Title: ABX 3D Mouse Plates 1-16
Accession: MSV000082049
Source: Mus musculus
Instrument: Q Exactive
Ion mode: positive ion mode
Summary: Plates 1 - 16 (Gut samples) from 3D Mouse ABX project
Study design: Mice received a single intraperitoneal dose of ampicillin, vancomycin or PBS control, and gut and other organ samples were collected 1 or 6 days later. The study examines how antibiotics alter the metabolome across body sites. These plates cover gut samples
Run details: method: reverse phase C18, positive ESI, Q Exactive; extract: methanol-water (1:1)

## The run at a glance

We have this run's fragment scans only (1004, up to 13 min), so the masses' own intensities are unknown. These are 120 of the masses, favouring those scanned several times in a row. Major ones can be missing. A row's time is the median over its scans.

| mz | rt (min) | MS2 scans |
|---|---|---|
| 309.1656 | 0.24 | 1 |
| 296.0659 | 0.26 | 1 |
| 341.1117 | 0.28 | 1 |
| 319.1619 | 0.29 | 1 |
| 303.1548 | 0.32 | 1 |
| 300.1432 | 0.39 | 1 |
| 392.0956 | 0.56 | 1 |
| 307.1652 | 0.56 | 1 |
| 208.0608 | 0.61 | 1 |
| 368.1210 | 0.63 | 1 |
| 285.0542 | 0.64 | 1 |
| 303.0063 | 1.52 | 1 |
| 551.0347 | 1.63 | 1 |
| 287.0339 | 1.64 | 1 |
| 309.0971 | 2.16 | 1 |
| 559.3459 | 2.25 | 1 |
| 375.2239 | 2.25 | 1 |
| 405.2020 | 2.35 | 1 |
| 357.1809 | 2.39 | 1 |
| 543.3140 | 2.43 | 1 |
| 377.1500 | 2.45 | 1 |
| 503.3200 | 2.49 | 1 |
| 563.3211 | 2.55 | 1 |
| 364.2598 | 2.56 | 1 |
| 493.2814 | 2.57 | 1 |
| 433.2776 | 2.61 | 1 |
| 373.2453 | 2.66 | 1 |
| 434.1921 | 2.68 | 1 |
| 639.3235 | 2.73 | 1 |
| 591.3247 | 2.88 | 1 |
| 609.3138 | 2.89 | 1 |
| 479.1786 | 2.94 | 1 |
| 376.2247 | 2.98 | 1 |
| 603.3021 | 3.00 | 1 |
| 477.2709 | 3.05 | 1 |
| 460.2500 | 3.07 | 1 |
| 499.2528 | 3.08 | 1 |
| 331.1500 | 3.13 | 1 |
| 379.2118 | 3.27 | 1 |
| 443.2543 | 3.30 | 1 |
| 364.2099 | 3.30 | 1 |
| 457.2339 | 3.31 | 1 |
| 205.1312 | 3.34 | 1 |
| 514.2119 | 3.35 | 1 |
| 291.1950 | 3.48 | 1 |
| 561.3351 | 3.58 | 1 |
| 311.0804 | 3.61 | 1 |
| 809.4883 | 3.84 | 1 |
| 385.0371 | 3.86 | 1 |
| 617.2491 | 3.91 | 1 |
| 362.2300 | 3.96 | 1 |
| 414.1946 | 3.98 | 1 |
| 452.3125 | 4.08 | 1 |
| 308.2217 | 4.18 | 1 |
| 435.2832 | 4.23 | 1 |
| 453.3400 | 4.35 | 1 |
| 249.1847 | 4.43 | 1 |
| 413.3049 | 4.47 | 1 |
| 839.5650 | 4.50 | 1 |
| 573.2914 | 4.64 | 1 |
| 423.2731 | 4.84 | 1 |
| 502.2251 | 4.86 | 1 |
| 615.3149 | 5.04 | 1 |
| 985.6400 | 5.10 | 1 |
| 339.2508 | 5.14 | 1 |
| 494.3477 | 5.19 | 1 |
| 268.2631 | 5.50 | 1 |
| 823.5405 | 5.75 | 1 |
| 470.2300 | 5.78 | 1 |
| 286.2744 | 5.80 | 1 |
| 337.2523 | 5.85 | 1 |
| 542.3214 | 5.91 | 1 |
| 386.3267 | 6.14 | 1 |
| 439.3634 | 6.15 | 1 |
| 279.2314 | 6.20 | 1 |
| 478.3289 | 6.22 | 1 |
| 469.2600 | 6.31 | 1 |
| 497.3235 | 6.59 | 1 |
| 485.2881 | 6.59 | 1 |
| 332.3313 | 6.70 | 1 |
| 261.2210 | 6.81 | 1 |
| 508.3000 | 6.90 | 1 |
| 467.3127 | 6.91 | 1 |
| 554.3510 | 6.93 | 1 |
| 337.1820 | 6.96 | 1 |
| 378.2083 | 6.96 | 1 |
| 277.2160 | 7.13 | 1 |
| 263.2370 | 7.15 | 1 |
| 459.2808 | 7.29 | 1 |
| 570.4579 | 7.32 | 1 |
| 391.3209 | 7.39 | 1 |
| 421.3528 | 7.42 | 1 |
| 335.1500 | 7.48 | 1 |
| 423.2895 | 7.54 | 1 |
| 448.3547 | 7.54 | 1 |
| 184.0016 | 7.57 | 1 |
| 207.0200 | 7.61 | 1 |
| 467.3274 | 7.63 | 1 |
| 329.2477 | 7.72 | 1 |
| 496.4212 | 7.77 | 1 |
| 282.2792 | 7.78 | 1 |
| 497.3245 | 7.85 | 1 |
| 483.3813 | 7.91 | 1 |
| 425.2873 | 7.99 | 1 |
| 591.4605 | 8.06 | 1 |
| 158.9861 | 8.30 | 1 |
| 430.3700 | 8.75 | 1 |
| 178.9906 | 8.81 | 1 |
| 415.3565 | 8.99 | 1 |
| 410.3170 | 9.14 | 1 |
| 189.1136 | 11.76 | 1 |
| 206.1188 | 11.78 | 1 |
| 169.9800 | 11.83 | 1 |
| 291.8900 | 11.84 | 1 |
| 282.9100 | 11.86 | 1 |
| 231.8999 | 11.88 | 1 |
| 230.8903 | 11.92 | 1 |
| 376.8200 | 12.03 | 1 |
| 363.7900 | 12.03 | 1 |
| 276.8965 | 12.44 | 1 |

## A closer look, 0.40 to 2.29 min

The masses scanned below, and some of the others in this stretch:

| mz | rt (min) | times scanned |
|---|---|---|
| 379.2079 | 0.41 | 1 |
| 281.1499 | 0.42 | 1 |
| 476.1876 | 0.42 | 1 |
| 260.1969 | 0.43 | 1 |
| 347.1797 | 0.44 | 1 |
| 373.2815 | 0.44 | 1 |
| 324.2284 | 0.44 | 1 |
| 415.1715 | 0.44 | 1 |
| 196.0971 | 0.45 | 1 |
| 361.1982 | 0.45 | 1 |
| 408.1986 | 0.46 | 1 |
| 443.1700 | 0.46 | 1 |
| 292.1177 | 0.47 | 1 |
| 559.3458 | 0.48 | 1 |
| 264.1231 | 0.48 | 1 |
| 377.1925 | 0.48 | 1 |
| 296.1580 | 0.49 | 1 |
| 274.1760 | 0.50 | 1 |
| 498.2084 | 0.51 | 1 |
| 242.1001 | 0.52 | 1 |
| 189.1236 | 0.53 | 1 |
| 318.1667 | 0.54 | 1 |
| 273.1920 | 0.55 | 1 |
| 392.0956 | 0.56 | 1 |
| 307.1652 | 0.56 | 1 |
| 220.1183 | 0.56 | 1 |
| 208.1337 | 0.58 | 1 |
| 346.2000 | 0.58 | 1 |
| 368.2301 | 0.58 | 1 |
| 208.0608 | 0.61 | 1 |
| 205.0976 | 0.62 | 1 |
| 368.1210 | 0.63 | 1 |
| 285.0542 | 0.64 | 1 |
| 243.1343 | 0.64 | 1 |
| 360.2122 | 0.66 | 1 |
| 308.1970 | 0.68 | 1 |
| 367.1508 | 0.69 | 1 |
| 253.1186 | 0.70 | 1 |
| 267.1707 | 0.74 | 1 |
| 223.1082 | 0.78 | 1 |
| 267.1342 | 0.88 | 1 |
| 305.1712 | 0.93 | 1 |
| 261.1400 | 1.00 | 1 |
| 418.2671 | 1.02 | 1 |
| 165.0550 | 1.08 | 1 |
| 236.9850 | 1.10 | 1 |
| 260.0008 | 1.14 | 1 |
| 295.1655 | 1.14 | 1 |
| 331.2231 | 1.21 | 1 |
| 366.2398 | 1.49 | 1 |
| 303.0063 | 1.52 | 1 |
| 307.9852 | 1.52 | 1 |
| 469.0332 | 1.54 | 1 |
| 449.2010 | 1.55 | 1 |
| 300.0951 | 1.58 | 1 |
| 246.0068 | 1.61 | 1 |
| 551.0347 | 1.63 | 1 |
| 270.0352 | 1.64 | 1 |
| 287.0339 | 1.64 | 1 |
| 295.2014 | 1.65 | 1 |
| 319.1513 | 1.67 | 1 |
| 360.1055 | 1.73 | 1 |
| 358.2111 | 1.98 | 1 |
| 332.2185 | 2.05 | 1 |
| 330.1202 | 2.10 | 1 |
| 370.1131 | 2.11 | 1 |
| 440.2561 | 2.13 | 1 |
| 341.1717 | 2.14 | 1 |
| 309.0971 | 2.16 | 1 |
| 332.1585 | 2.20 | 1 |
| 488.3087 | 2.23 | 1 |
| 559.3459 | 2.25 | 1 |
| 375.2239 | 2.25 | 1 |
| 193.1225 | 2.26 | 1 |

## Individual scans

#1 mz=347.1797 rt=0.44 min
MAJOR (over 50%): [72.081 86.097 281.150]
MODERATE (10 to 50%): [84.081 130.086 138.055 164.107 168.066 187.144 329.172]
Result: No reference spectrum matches. Candidate ion formulas, none certain: C15H27N2O7+ 0.72. If right, neutral C15H26N2O7, [M+H]+. If C15H27N2O7+: fragment formulas: 329.172 C15H25N2O6+, 281.150 C14H21N2O4+, 187.144 C9H19N2O2+, 168.066 C8H10NO3+, 164.107 C10H14NO+, 138.055 C7H8NO2+, 130.086 C6H12NO2+, 86.097 C5H12N+, 84.081 C5H10N+, 72.081 C4H10N+.

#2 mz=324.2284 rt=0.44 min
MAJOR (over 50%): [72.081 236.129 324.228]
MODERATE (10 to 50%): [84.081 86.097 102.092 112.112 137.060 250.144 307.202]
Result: Likely formula C17H29N3O3 ([M+H]+, ion C17H30N3O3+). Estimated probability 0.97.
Ranked candidates for C17H29N3O3 [M+H]+: 8% COc1cc(CCC(=O)NCCCCNCCCN)ccc1O (in silico); 6% COc1cc(CCC(=O)NCCCNCCCCN)ccc1O (in silico); 3% COc1ccc(CCC(=O)NCCCNCCCCN)cc1O (in silico); 83% not listed
Annotated peaks: 324.228 = C17H30N3O3+ precursor; 307.202 = C17H27N2O3+ (NH3 lost); 250.144 = C14H20NO3+ (C3H10N2 lost); 236.129 = C13H18NO3+ (C4H12N2 lost); 137.060 = C8H9O2+; 112.112 = C7H14N+; 102.092 = C5H12NO+; 86.097 = C5H12N+; 84.081 = C5H10N+; 72.081 = C4H10N+

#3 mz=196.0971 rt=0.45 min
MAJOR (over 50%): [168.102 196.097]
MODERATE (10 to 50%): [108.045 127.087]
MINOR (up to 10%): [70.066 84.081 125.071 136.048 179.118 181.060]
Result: Likely formula C10H13NO3 ([M+H]+, ion C10H14NO3+). Estimated probability 0.93. Likely class: Pyridines and derivatives.
Ranked candidates for C10H13NO3 [M+H]+: 16% 5-(1-hydroxybutyl)pyridine-2-carboxylic acid, CCCC(O)c1ccc(C(=O)O)nc1; 7% 5-(2-hydroxybutyl)pyridine-2-carboxylic acid, CCC(O)Cc1ccc(C(=O)O)nc1; 77% not listed
Annotated peaks: 196.097 = C10H14NO3+ precursor; 168.102 = C9H14NO2+ (CO lost); 108.045 = C6H6NO+ (C4H8O2 lost); 84.081 = C5H10N+; 70.066 = C4H8N+

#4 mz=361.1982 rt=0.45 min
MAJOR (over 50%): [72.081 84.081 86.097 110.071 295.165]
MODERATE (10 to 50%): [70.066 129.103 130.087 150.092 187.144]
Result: Best ion formula, uncertain: C16H29N2O7+. Estimated probability 0.51.
Annotated peaks: 295.165 = C15H23N2O4+; 187.144 = C9H19N2O2+; 150.092 = C9H12NO+; 130.087 = C6H12NO2+; 129.103 = C6H13N2O+; 86.097 = C5H12N+; 84.081 = C5H10N+; 72.081 = C4H10N+; 70.066 = C4H8N+

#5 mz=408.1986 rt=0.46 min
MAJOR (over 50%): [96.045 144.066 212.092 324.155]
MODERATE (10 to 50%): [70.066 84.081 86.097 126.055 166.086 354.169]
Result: Likely formula C16H29N3O9 ([M+H]+, ion C16H30N3O9+). Estimated probability 0.96.
Annotated peaks: 324.155 = C15H22N3O5+; 212.092 = C10H14NO4+; 166.086 = C9H12NO2+; 144.066 = C6H10NO3+; 126.055 = C6H8NO2+; 96.045 = C5H6NO+; 86.097 = C5H12N+; 84.081 = C5H10N+; 70.066 = C4H8N+

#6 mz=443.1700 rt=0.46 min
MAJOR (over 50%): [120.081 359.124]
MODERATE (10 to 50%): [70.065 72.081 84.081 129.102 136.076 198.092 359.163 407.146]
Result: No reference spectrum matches. No confident formula. By mass alone: 136.076 C8H10NO+, 120.081 C8H10N+, 84.081 C5H10N+, 72.081 C4H10N+, 70.065 C4H8N+. Often a marker: 136.076 (tyrosine immonium), 120.081 (phenylalanine immonium), 84.081 (lysine or pipecolate immonium); isomers are possible.

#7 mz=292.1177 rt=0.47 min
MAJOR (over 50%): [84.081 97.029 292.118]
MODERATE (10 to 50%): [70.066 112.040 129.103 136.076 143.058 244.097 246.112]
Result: Best ion formula, uncertain: C15H18NO5+. The call may need more than this one scan. Estimated probability 0.78.
Annotated peaks: 292.118 = C15H18NO5+ precursor; 244.097 = C14H14NO3+ (CH4O2 lost); 136.076 = C8H10NO+; 112.040 = C5H6NO2+; 97.029 = C5H5O2+; 84.081 = C5H10N+; 70.066 = C4H8N+

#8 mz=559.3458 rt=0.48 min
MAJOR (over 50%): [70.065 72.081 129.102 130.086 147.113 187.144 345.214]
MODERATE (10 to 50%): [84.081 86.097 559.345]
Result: Likely formula C25H46N6O8 ([M+H]+, ion C25H47N6O8+). Estimated probability 0.87.
Annotated peaks: 559.345 = C25H47N6O8+ precursor; 345.214 = C15H29N4O5+; 187.144 = C9H19N2O2+; 147.113 = C6H15N2O2+; 130.086 = C6H12NO2+; 129.102 = C6H13N2O+; 86.097 = C5H12N+; 84.081 = C5H10N+; 72.081 = C4H10N+; 70.065 = C4H8N+

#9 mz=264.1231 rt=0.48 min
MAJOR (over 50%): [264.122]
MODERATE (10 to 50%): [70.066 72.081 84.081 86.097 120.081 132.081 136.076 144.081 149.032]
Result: Ion formula C14H18NO4+; adduct and structure open. A better scan would help confirm this. Estimated probability 0.95.
Annotated peaks: 264.122 = C14H18NO4+ precursor; 144.081 = C10H10N+; 136.076 = C8H10NO+; 132.081 = C9H10N+; 120.081 = C8H10N+; 86.097 = C5H12N+; 84.081 = C5H10N+; 72.081 = C4H10N+; 70.066 = C4H8N+

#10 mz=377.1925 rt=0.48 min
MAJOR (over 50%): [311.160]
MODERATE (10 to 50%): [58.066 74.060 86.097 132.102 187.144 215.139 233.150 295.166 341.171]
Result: Best ion formula, uncertain: C16H29N2O8+. Estimated probability 0.72.
Annotated peaks: 341.171 = C16H25N2O6+ (2 H2O lost); 311.160 = C15H23N2O5+; 295.166 = C15H23N2O4+; 233.150 = C10H21N2O4+; 215.139 = C10H19N2O3+; 187.144 = C9H19N2O2+; 132.102 = C6H14NO2+; 86.097 = C5H12N+; 74.060 = C3H8NO+; 58.066 = C3H8N+

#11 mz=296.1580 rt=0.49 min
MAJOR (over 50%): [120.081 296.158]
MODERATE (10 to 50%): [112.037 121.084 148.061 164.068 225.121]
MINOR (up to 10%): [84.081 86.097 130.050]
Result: Likely formula C12H23N3O4 ([M+Na]+, ion C12H23N3NaO4+). Estimated probability 0.87.
Annotated peaks: 296.158 = C12H23N3NaO4+ precursor; 225.121 = C9H18N2NaO3+ (C3H5NO lost); 164.068 = C7H11NNaO2+; 148.061 = C5H10NO4+; 130.050 = C5H8NO3+; 120.081 = C8H10N+; 112.037 = C3H7NNaO2+; 86.097 = C5H12N+; 84.081 = C5H10N+

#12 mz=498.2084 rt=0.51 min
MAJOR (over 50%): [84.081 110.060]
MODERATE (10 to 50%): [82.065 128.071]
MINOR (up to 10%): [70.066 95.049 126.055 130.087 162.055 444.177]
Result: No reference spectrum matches. Candidate ion formulas, none certain: C22H32N3O10+ 0.49. By mass alone: 130.087 C6H12NO2+, 128.071 C6H10NO2+, 126.055 C6H8NO2+, 110.060 C6H8NO+, 95.049 C6H7O+, 84.081 C5H10N+, 82.065 C5H8N+, 70.066 C4H8N+. Often a marker: 84.081 (lysine or pipecolate immonium); isomers are possible.

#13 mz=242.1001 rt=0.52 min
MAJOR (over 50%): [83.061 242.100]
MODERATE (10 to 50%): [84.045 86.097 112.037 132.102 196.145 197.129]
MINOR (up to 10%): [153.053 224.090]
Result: Ion formula C9H17NNaO5+; adduct and structure open.

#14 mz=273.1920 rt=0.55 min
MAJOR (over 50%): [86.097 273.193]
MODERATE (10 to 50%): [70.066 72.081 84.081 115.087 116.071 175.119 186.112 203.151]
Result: Likely formula C12H24N4O3 ([M+H]+, ion C12H25N4O3+). Estimated probability 0.72.
Ranked candidates for C12H24N4O3 [M+H]+: 6% CCCC(=O)NC(CCCNC(=N)N(C)C)C(=O)O (in silico); 5% CCCC(=O)NC(CCCNC(=NC)NC)C(=O)O; 89% not listed
Annotated peaks: 273.193 = C12H25N4O3+ precursor; 203.151 = C8H19N4O2+ (C4H6O lost); 186.112 = C9H16NO3+ (C3H9N3 lost); 175.119 = C6H15N4O2+ (C6H10O lost); 116.071 = C5H10NO2+; 115.087 = C5H11N2O+; 86.097 = C5H12N+; 84.081 = C5H10N+; 72.081 = C4H10N+; 70.066 = C4H8N+

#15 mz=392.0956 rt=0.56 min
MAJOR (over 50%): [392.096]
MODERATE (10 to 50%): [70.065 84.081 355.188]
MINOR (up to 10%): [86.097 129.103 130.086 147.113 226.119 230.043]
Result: Likely formula C16H19NO9 ([M+Na]+, ion C16H19NNaO9+). This ion alone may not settle the call. Estimated probability 0.90.
Annotated peaks: 392.096 = C16H19NNaO9+ precursor; 230.043 = C10H9NNaO4+; 130.086 = C6H12NO2+; 86.097 = C5H12N+; 84.081 = C5H10N+; 70.065 = C4H8N+

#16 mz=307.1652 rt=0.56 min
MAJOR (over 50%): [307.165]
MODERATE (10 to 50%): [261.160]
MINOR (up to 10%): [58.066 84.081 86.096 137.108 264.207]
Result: Ion formula C16H23N2O4+; adduct and structure open. Estimated probability 0.99.
Annotated peaks: 307.165 = C16H23N2O4+ precursor; 261.160 = C15H21N2O2+ (CH2O2 lost); 137.108 = C8H13N2+; 86.096 = C5H12N+; 84.081 = C5H10N+; 58.066 = C3H8N+

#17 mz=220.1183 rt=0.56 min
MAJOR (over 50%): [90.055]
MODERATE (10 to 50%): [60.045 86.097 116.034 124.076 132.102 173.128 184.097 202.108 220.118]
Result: C9H17NO5, [M+H]+: pantothenic acid or an isomer (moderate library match). CC(C)(CO)C(O)C(=O)NCCC(=O)O.
Annotated peaks: 220.118 = C9H18NO5+ precursor; 202.108 = C9H16NO4+ (H2O lost); 184.097 = C9H14NO3+ (2 H2O lost); 124.076 = C7H10NO+; 116.034 = C4H6NO3+; 90.055 = C3H8NO2+; 86.097 = C5H12N+

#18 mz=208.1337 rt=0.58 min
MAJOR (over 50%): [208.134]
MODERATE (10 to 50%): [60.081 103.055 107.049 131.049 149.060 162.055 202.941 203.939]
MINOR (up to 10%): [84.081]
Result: Ion formula C12H18NO2+; adduct and structure open. Estimated probability 0.98.
Ranked candidates for C12H17NO2 [M+H]+: 11% Phenylalanine betaine, C[N+](C)(C)C(Cc1ccccc1)C(=O)[O-]; 89% not listed
Annotated peaks: 208.134 = C12H18NO2+ precursor; 149.060 = C9H9O2+ (C3H9N lost); 131.049 = C9H7O+; 107.049 = C7H7O+; 103.055 = C8H7+; 84.081 = C5H10N+; 60.081 = C3H10N+

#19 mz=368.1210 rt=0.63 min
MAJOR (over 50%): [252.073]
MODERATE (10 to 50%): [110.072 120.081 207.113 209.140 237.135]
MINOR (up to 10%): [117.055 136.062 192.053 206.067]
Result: Likely formula C14H17N5O7 ([M+H]+, ion C14H18N5O7+). Estimated probability 0.94. Likely class: Purine nucleosides.
Ranked candidates for C14H17N5O7 [M+H]+: 22% O=C(O)CC(Nc1ncnc2c1ncn2C1CC(O)C(CO)O1)C(=O)O (in silico); 78% not listed
Annotated peaks: 252.073 = C9H10N5O4+; 237.135 = C11H17N4O2+; 207.113 = C11H15N2O2+; 206.067 = C8H8N5O2+; 192.053 = C7H6N5O2+; 136.062 = C5H6N5+; 120.081 = C8H10N+; 117.055 = C5H9O3+; 110.072 = C5H8N3+

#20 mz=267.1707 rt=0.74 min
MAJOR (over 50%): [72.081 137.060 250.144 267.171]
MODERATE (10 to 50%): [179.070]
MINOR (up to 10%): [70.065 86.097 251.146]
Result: Likely formula C14H22N2O3 ([M+H]+, ion C14H23N2O3+). Estimated probability 1.00.
Ranked candidates for C14H22N2O3 [M+H]+: 53% COc1cc(CCC(=O)NCCCCN)ccc1O; 47% not listed
Annotated peaks: 267.171 = C14H23N2O3+ precursor; 250.144 = C14H20NO3+ (NH3 lost); 179.070 = C10H11O3+ (C4H12N2 lost); 137.060 = C8H9O2+; 86.097 = C5H12N+; 72.081 = C4H10N+; 70.065 = C4H8N+

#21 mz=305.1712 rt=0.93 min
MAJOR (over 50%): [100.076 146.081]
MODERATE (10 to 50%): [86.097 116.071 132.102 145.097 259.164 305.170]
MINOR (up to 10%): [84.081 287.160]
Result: Likely formula C13H24N2O6 ([M+H]+, ion C13H25N2O6+). Estimated probability 1.00.
Ranked candidates for C13H24N2O6 [M+H]+: 5% CCC(C)C(NC(=O)C(NC(C)C(=O)O)C(C)O)C(=O)O (in silico); 5% CCC(C)C(NC(=O)C(C)NC(C(=O)O)C(C)O)C(=O)O (in silico); 90% not listed
Annotated peaks: 305.170 = C13H25N2O6+ precursor; 287.160 = C13H23N2O5+ (H2O lost); 146.081 = C6H12NO3+; 145.097 = C6H13N2O2+; 132.102 = C6H14NO2+; 116.071 = C5H10NO2+; 100.076 = C5H10NO+; 86.097 = C5H12N+; 84.081 = C5H10N+

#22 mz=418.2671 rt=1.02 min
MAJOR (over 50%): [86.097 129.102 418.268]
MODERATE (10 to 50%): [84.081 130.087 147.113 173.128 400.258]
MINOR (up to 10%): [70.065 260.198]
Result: Likely formula C18H35N5O6 ([M+H]+, ion C18H36N5O6+). Estimated probability 0.98.
Annotated peaks: 418.268 = C18H36N5O6+ precursor; 400.258 = C18H34N5O5+ (H2O lost); 260.198 = C12H26N3O3+; 173.128 = C8H17N2O2+; 147.113 = C6H15N2O2+; 130.087 = C6H12NO2+; 129.102 = C6H13N2O+; 86.097 = C5H12N+; 84.081 = C5H10N+; 70.065 = C4H8N+

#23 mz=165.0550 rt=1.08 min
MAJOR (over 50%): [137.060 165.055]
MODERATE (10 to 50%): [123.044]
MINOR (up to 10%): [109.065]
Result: Ion formula C9H9O3+; adduct and structure open. Estimated probability 1.00.
Annotated peaks: 165.055 = C9H9O3+ precursor; 137.060 = C8H9O2+ (CO lost); 123.044 = C7H7O2+ (C2H2O lost); 109.065 = C7H9O+ (C2O2 lost)

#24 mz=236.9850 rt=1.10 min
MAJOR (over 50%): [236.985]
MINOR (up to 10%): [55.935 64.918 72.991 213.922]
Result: Likely inorganic or metal-containing ion. Estimated probability 0.65.

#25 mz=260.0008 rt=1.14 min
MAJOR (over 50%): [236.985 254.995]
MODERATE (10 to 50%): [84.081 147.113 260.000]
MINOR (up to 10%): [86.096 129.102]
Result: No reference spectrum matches. No confident formula.

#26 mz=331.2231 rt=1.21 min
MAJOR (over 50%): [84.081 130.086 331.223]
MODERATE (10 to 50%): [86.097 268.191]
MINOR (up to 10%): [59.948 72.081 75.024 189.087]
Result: Likely formula C16H30N2O5 ([M+H]+, ion C16H31N2O5+). Estimated probability 0.96. Likely class: Carboxylic acids and derivatives.
Ranked candidates for C16H30N2O5 [M+H]+: 12% NC(CCCCNC(=O)CCCCCCCCC(=O)O)C(=O)O (in silico); 7% NCCCCC(NC(=O)CCCCCCCCC(=O)O)C(=O)O (in silico); 81% not listed
Annotated peaks: 331.223 = C16H31N2O5+ precursor; 268.191 = C15H26NO3+ (CH5NO2 lost); 189.087 = C7H13N2O4+; 130.086 = C6H12NO2+; 86.097 = C5H12N+; 84.081 = C5H10N+; 72.081 = C4H10N+

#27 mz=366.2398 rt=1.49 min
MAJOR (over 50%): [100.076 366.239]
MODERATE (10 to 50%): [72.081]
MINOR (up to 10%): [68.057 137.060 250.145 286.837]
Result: Likely formula C19H31N3O4 ([M+H]+, ion C19H32N3O4+). Estimated probability 0.90.
Ranked candidates for C19H31N3O4 [M+H]+: 19% COc1cc(CCC(=O)NCCCCNCCCNC(C)=O)ccc1O (in silico); 81% not listed
Annotated peaks: 366.239 = C19H32N3O4+ precursor; 137.060 = C8H9O2+; 100.076 = C5H10NO+; 72.081 = C4H10N+

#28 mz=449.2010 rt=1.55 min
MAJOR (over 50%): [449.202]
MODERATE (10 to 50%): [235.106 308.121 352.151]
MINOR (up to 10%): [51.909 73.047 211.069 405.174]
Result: Likely formula C19H30N4O7 ([M+Na]+, ion C19H30N4NaO7+). Estimated probability 0.95.
Annotated peaks: 449.202 = C19H30N4NaO7+ precursor; 405.174 = C17H26N4NaO6+ (C2H4O lost); 352.151 = C16H22N3O6+ (C3H8NNaO lost); 308.121 = C12H19N3NaO5+; 235.106 = C10H16N2NaO3+

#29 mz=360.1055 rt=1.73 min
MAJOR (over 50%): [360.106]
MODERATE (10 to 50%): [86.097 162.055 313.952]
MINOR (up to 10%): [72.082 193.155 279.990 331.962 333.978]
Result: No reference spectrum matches. No confident formula. By mass alone: 86.097 C5H12N+, 72.082 C4H10N+. Often a marker: 86.097 (leucine or isoleucine immonium); isomers are possible.

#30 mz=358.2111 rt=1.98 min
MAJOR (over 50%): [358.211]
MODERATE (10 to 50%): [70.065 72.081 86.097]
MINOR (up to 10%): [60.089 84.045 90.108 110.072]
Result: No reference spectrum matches. Candidate ion formulas, none certain: C20H28N3O3+ 0.09. By mass alone: 86.097 C5H12N+, 84.045 C4H6NO+, 72.081 C4H10N+, 70.065 C4H8N+. Often a marker: 86.097 (leucine or isoleucine immonium), 84.045 (glutamate or glutamine fragment), 70.065 (proline immonium); isomers are possible.

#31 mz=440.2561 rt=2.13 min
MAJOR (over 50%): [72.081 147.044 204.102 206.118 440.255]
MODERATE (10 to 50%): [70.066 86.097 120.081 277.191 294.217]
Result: Likely formula C25H33N3O4 ([M+H]+, ion C25H34N3O4+). Estimated probability 0.95.
Ranked candidates for C25H33N3O4 [M+H]+: 14% O=C(C=Cc1ccc(O)cc1)NCCCCNCCCNC(=O)CCc1ccc(O)cc1 (in silico); 86% not listed
Annotated peaks: 440.255 = C25H34N3O4+ precursor; 294.217 = C16H28N3O2+; 277.191 = C16H25N2O2+; 206.118 = C12H16NO2+; 204.102 = C12H14NO2+; 147.044 = C9H7O2+; 120.081 = C8H10N+; 86.097 = C5H12N+; 72.081 = C4H10N+; 70.066 = C4H8N+

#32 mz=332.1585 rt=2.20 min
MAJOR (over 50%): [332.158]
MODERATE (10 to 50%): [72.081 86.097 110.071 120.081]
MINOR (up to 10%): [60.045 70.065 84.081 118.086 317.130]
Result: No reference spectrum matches. No confident formula. By mass alone: 120.081 C8H10N+, 118.086 C5H12NO2+, 110.071 C5H8N3+, 86.097 C5H12N+, 84.081 C5H10N+, 72.081 C4H10N+, 70.065 C4H8N+, 60.045 C2H6NO+. Often a marker: 120.081 (phenylalanine immonium), 110.071 (histidine immonium), 86.097 (leucine or isoleucine immonium); isomers are possible.

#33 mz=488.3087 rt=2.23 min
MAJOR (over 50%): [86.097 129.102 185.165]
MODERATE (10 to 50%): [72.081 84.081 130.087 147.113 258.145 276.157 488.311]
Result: Likely formula C22H41N5O7 ([M+H]+, ion C22H42N5O7+). Estimated probability 1.00.
Ranked candidates for C22H41N5O7 [M+H]+: 8% CC(C)CC(N)C(=O)NC(C(=O)NC(CCC(=O)O)C(=O)NC(CCCCN)C(=O)O)C(C)C (in silico); 4% CCC(C)C(N)C(=O)NC(C(=O)NC(CCC(=O)O)C(=O)NC(CCCCN)C(=O)O)C(C)C (in silico); 88% not listed
Annotated peaks: 488.311 = C22H42N5O7+ precursor; 276.157 = C11H22N3O5+; 258.145 = C11H20N3O4+; 185.165 = C10H21N2O+; 147.113 = C6H15N2O2+; 130.087 = C6H12NO2+; 129.102 = C6H13N2O+; 86.097 = C5H12N+; 84.081 = C5H10N+; 72.081 = C4H10N+

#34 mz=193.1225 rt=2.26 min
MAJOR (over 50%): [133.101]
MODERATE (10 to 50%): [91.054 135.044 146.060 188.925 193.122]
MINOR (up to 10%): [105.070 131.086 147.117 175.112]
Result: Ion formula C12H17O2+; adduct and structure open. Estimated probability 1.00.
Ranked candidates for C12H16O2 [M+H]+: 22% CC(=O)OC1CC2CC1C1CC=CC21; 6% C=C(C)C1C=CC2(C)OC(=O)CC2C1; 72% not listed
Annotated peaks: 193.122 = C12H17O2+ precursor; 175.112 = C12H15O+ (H2O lost); 147.117 = C11H15+ (CH2O2 lost); 135.044 = C8H7O2+ (C4H10 lost); 133.101 = C10H13+ (C2H4O2 lost); 131.086 = C10H11+ (C2H6O2 lost); 105.070 = C8H9+ (C4H8O2 lost); 91.054 = C7H7+

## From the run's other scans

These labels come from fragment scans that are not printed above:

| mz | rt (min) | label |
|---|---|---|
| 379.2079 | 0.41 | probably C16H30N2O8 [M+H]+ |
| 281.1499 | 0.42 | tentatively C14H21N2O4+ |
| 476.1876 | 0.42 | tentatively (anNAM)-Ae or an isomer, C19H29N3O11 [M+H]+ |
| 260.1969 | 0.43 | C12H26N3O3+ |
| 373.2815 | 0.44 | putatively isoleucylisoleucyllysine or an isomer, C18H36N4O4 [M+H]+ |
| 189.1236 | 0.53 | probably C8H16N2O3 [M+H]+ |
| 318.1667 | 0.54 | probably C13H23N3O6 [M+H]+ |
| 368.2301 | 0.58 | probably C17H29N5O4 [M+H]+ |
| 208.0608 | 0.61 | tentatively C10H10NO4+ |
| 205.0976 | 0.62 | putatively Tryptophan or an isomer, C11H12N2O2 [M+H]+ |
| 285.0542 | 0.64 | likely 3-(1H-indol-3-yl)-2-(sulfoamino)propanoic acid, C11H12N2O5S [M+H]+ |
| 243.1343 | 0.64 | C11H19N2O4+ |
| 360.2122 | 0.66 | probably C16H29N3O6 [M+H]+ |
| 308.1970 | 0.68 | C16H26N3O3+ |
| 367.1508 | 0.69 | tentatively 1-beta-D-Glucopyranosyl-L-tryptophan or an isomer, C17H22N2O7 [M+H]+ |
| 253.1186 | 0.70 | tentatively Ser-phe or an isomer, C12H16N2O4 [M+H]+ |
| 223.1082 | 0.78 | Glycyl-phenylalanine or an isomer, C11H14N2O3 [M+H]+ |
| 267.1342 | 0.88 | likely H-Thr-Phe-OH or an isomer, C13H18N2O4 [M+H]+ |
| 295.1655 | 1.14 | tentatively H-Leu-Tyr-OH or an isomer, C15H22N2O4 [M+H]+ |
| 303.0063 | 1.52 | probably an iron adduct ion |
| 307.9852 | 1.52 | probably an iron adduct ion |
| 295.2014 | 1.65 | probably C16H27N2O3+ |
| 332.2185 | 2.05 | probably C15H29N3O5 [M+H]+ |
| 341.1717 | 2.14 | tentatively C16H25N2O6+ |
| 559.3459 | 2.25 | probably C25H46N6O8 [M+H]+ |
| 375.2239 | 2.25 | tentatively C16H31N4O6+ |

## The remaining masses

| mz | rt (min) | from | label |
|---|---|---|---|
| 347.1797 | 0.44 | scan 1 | unlabelled |
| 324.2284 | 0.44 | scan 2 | probably C17H29N3O3 [M+H]+ |
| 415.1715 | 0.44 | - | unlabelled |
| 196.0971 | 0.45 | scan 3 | probably C10H13NO3 [M+H]+ |
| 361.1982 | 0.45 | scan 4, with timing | probably [M+H-H2O]+ of the molecule that gives 379.2079 (C16H30N2O8) |
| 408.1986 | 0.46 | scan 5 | probably C16H29N3O9 [M+H]+ |
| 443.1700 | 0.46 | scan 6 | unlabelled |
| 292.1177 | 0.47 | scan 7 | tentatively C15H18NO5+ |
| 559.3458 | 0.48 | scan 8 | probably C25H46N6O8 [M+H]+ |
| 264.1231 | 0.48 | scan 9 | probably C14H18NO4+ |
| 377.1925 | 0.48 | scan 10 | tentatively C16H29N2O8+ |
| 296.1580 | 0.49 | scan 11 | probably C12H23N3O4 [M+Na]+ |
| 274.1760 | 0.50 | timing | probably [M+H]+ of the molecule that gives 296.1580 (C12H23N3O4) |
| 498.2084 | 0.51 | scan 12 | unlabelled |
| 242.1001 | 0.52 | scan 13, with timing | probably [M+Na]+ of the molecule that gives 220.1183 (tentatively pantothenic acid or an isomer) |
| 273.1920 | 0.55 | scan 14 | probably C12H24N4O3 [M+H]+ |
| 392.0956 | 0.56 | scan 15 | probably C16H19NO9 [M+Na]+ |
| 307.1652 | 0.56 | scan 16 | C16H23N2O4+ |
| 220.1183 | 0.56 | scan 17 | tentatively pantothenic acid or an isomer, C9H17NO5 [M+H]+ |
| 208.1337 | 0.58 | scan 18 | C12H18NO2+ |
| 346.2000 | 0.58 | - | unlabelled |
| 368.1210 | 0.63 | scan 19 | probably C14H17N5O7 [M+H]+ |
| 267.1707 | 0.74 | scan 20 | probably C14H22N2O3 [M+H]+ |
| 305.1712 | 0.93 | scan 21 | probably C13H24N2O6 [M+H]+ |
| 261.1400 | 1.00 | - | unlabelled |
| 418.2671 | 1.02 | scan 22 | probably C18H35N5O6 [M+H]+ |
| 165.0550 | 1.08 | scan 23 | C9H9O3+ |
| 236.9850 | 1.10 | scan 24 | probably an inorganic or metal-containing ion |
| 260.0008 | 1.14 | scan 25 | unlabelled |
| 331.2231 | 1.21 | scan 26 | probably C16H30N2O5 [M+H]+ |
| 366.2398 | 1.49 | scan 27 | probably C19H31N3O4 [M+H]+ |
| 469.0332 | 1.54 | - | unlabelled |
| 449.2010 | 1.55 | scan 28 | probably C19H30N4O7 [M+Na]+ |
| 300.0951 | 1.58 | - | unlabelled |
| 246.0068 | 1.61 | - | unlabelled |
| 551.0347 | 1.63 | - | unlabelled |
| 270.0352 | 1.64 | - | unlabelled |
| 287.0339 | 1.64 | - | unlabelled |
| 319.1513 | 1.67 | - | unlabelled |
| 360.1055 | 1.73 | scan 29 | unlabelled |
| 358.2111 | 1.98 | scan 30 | unlabelled |
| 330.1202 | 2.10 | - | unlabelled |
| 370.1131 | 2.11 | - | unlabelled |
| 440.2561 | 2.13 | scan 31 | probably C25H33N3O4 [M+H]+ |
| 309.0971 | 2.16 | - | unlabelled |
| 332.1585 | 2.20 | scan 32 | unlabelled |
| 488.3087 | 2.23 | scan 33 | probably C22H41N5O7 [M+H]+ |
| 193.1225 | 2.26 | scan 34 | C12H17O2+ |

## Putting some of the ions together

- At 0.41 min, 2 masses probably come from one molecule, C16H30N2O8: 379.2079 [M+H]+ and 361.1982 [M+H-H2O]+.
- At 0.49 min, 2 masses probably come from one molecule, C12H23N3O4: 296.1580 [M+Na]+ and 274.1760 [M+H]+.
- At 0.56 min, 2 masses probably come from one molecule, tentatively pantothenic acid or an isomer (C9H17NO5): 220.1183 [M+H]+ and 242.1001 [M+Na]+.